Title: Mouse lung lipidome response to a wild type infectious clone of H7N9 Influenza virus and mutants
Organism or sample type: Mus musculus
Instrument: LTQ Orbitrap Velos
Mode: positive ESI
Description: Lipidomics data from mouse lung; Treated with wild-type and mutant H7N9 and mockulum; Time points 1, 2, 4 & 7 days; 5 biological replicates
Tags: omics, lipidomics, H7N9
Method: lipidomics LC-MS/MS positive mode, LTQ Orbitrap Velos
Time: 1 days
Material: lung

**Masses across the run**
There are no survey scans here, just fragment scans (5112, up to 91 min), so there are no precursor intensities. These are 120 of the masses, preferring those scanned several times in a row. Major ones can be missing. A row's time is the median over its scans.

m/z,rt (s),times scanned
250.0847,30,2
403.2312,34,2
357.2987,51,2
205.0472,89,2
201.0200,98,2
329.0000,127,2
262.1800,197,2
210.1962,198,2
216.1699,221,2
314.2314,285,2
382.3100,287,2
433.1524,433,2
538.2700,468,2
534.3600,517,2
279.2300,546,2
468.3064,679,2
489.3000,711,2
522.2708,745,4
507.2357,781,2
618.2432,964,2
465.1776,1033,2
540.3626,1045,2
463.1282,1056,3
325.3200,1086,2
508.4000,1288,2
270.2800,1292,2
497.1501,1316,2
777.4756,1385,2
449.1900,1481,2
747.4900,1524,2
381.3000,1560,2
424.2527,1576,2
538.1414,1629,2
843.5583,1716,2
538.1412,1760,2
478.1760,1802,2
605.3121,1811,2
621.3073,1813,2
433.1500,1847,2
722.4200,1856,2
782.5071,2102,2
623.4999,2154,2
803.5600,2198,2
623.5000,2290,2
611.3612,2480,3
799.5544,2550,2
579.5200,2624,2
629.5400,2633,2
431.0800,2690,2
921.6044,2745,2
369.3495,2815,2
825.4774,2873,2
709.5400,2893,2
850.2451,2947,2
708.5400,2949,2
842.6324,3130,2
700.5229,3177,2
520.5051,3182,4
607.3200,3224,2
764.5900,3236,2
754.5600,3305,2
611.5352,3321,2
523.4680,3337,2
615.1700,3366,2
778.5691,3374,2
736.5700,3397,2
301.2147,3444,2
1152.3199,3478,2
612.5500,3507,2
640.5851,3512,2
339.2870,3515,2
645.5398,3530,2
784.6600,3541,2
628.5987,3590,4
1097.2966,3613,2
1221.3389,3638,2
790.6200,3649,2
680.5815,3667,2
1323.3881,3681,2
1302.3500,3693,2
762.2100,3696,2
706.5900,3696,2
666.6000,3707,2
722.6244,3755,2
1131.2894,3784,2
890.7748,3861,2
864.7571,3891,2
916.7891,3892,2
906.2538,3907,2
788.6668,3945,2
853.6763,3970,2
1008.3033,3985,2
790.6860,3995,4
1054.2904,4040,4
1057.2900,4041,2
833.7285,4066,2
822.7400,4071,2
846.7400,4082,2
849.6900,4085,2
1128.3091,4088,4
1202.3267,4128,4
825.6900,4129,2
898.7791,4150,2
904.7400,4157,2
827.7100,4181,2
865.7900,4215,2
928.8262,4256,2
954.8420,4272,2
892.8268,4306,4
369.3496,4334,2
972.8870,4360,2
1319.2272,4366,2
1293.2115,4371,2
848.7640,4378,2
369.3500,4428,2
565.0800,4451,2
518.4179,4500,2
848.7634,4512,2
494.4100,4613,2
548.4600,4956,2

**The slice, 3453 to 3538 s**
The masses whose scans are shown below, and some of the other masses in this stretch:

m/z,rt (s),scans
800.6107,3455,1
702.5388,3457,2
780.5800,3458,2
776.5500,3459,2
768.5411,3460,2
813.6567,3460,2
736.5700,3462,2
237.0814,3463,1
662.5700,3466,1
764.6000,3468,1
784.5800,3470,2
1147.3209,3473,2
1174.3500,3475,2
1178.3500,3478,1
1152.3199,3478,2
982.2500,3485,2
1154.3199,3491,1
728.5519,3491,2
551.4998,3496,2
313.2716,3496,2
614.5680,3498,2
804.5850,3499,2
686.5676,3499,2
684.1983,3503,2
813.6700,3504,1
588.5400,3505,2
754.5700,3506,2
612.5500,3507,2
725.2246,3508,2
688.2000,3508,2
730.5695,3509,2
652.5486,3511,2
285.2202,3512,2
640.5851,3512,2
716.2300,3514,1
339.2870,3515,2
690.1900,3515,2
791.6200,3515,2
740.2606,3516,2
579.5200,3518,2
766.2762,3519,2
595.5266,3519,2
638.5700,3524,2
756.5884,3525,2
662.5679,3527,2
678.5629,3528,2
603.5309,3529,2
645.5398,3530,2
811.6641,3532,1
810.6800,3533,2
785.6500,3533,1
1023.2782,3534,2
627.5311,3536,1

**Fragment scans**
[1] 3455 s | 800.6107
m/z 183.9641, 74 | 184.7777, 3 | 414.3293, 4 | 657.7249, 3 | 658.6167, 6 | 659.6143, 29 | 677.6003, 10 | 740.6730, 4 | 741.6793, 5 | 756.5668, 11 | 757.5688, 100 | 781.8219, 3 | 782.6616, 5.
Ion C45H87NO8P+, likely [M+H]+ of C45H86NO8P; structure open. A better scan would help confirm this. Confidence 0.71.
Peak formulas, by exact mass:
- 757.5688: C43H82O8P+ loss of C2H5N
- 756.5668: C43H81O8P+•
- 183.9641: C2H3NO7P+

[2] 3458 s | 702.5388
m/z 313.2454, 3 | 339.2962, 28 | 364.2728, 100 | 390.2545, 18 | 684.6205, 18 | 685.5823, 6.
Tentative composition C39H77NO7P+. Confidence 0.88. Likely class: Glycerophospholipids. A better scan would help confirm this.

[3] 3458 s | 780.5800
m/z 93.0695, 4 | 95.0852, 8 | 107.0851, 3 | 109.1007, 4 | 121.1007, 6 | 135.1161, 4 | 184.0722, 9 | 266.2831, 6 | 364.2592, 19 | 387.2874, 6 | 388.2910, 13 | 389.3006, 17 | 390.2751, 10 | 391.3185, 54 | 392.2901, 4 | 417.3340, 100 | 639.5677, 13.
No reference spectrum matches. Formula: undetermined. Low-mass fragments fit 121.1007 C9H13+, 95.0852 C7H11+.

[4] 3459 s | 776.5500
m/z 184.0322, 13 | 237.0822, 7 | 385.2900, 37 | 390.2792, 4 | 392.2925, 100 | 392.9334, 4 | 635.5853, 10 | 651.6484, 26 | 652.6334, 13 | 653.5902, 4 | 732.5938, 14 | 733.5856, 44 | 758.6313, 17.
Ion formula C45H79NO7P+; adduct and structure open. A better scan would help confirm this.

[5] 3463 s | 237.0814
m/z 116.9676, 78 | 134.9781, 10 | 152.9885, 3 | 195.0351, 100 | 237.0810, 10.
Likely inorganic or metal-containing ion. Confidence 0.93.

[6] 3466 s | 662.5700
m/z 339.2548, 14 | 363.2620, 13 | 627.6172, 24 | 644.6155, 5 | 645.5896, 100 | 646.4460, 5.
Tentative composition C41H76NO5+. A better scan would help confirm this. Much of the strong signal is not assigned to this ion.

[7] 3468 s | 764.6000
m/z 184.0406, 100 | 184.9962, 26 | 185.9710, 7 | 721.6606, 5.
Tentative composition C42H85NO8P+. The selected precursor is its M+2 isotope peak.

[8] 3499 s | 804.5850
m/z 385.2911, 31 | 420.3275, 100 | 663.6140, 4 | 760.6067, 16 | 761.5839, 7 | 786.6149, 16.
Ion formula C47H83NO7P+; adduct and structure open. A better scan would help confirm this.

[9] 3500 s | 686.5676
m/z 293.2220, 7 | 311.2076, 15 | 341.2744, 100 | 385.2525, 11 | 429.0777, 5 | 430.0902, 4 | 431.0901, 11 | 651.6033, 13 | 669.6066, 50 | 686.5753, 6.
Tentative composition C43H76NO5+.

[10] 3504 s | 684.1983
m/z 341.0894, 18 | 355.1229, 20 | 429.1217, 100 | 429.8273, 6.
Likely siloxane background ion. A better scan would help confirm this. Confidence 0.93.

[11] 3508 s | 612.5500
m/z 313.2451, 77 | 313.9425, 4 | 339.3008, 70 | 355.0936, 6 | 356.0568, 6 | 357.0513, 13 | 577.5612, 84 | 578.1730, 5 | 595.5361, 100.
Ion formula C37H74NO5+; adduct and structure open. A better scan would help confirm this. Much of the strong signal is not assigned to this ion.

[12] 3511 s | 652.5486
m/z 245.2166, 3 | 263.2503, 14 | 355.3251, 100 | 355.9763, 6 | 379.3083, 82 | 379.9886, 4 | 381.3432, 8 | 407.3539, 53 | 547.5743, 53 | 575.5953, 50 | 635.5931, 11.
Ion formula C39H74NO6+; adduct and structure open. A better scan would help confirm this.

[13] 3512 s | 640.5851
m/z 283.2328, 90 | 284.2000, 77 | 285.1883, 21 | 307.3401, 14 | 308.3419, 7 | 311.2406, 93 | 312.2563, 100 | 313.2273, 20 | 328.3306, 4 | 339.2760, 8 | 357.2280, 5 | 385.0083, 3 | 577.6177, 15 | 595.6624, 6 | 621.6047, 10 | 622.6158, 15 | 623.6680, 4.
Tentative composition C39H78NO5+. A better scan would help confirm this.

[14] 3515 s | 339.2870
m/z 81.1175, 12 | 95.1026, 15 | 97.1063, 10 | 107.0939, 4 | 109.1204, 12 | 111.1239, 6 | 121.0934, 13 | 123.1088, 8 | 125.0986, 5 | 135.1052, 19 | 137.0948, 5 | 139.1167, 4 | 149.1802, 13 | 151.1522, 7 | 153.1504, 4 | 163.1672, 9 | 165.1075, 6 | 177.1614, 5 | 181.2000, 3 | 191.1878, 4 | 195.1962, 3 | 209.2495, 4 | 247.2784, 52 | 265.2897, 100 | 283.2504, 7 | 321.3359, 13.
Ion formula C21H39O3+; adduct and structure open. A better scan would help confirm this. Much of the strong signal is not assigned to this ion.

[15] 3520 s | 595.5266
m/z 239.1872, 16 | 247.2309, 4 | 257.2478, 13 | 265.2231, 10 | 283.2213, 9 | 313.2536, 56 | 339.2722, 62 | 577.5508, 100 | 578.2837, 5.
Tentative composition C37H71O5+. A better scan would help confirm this. Much of the strong signal is not assigned to this ion.

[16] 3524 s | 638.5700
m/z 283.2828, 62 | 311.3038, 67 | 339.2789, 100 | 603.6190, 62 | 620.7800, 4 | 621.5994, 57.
Tentative composition C39H76NO5+. A better scan would help confirm this. Much of the strong signal is not assigned to this ion.

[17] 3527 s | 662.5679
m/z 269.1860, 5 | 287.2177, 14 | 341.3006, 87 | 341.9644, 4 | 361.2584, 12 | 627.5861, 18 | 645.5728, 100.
Ion formula C41H76NO5+; adduct and structure open. A better scan would help confirm this. Much of the strong signal is not assigned to this ion.

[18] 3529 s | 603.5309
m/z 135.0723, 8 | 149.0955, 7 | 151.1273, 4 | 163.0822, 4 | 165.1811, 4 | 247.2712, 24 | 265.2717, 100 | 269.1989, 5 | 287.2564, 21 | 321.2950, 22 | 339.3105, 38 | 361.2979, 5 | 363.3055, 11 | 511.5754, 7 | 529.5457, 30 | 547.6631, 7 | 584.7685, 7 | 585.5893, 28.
Tentative composition C39H71O4+. Much of the strong signal is not assigned to this ion.

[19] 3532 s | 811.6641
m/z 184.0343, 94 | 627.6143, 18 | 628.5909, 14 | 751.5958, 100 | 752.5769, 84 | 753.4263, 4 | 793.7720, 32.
Tentative composition C47H92N2O6P+. A better scan would help confirm this.

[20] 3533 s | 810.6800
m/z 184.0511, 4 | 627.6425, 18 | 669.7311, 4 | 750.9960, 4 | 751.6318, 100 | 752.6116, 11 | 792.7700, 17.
Probably HexCer 42:2;O2, C48H91NO8, as [M+H]+. A better scan would help confirm this. Confidence 0.78.
Peak formulas, by exact mass:
- 752.6116: C45H84O8+•
- 751.6318: C45H85NO7+•
- 627.6425: C44H83O+ loss of C4H9NO7

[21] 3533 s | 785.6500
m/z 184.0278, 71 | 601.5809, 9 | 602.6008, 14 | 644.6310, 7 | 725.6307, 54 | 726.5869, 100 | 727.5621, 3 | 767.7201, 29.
A weak lead: SM 40:2;O2, C45H89N2O6P, [M+H]+. A better scan would help confirm this. Confidence 0.55.
Peak formulas, by exact mass:
- 725.6307: C43H86N2O4P+ loss of C2H4O2
- 644.6310: C43H82NO2+ loss of C2H8NO4P
- 184.0278: C8H9O3P+•

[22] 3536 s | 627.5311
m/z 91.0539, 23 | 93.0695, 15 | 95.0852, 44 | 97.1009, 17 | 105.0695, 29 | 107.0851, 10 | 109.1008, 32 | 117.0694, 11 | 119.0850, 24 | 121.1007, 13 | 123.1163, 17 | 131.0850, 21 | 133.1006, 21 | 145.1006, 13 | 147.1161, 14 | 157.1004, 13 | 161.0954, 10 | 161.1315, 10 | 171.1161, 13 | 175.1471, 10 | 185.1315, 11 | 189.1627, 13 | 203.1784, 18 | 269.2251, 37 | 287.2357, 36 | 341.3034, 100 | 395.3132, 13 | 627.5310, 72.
Tentative composition C41H71O4+.
Peak formulas, by exact mass:
- 627.5310: precursor
- 395.3132: C24H43O4+
- 341.3034: C21H41O3+
- 287.2357: C20H31O+
- 269.2251: C20H29+
- 203.1784: C15H23+
- 189.1627: C14H21+
- 185.1315: C14H17+
- 175.1471: C13H19+
- 171.1161: C13H15+
- 161.1315: C12H17+
- 161.0954: C11H13O+
- 157.1004: C12H13+
- 147.1161: C11H15+
- 145.1006: C11H13+
- 133.1006: C10H13+
- 131.0850: C10H11+
- 123.1163: C9H15+
- 121.1007: C9H13+
- 119.0850: C9H11+
- 117.0694: C9H9+
- 109.1008: C8H13+
- 107.0851: C8H11+
- 105.0695: C8H9+
- 97.1009: C7H13+
- 95.0852: C7H11+
- 93.0695: C7H9+
- 91.0539: C7H7+

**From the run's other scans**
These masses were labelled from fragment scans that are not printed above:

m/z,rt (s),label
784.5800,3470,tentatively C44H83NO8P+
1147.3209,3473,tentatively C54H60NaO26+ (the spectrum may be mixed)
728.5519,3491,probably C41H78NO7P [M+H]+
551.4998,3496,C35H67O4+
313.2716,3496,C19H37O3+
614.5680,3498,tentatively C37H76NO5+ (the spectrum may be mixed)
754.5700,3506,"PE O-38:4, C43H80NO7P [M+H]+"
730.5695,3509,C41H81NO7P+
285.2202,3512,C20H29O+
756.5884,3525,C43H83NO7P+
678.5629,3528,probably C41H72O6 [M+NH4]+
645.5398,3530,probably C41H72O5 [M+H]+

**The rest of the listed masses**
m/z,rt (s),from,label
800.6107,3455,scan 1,probably C45H86NO8P [M+H]+
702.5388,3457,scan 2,tentatively C39H77NO7P+
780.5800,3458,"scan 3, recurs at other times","unknown (perhaps background, or a peak's tail)"
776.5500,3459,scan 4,probably C45H79NO7P+
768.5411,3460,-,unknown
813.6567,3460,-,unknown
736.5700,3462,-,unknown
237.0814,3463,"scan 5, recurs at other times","probably an inorganic or metal-containing ion (perhaps background, or a peak's tail)"
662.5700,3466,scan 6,tentatively C41H76NO5+ (the spectrum may be mixed)
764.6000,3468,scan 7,perhaps an isotope peak of C42H85NO8P+
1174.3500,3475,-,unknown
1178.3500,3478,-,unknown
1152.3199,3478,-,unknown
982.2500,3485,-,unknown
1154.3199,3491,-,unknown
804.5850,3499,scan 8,probably C47H83NO7P+
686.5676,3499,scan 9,tentatively C43H76NO5+
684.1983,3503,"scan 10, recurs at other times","probably a siloxane background ion (perhaps background, or a peak's tail)"
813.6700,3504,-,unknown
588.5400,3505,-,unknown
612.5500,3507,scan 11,probably C37H74NO5+ (the spectrum may be mixed)
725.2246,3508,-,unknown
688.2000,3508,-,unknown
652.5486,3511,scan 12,probably C39H74NO6+
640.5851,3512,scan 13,tentatively C39H78NO5+
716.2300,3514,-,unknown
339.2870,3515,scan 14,probably C21H39O3+ (the spectrum may be mixed)
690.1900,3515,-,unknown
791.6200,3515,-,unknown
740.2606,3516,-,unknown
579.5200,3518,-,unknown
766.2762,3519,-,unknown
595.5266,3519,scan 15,tentatively C37H71O5+ (the spectrum may be mixed)
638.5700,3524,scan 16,tentatively C39H76NO5+ (the spectrum may be mixed)
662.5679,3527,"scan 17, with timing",probably [M+NH4]+ of the molecule that gives 645.5398 (C41H72O5)
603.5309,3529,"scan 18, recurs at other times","tentatively C39H71O4+ (the spectrum may be mixed) (perhaps background, or a peak's tail)"
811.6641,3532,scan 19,tentatively C47H92N2O6P+
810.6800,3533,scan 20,"likely HexCer 42:2;O2, C48H91NO8 [M+H]+"
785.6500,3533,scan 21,"tentatively SM 40:2;O2, C45H89N2O6P [M+H]+"
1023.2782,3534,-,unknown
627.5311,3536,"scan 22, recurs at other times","tentatively C41H71O4+ (perhaps background, or a peak's tail)"

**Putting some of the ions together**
- At 3530 s, 2 masses probably come from one molecule, C41H72O5: 645.5398 [M+H]+ and 662.5679 [M+NH4]+.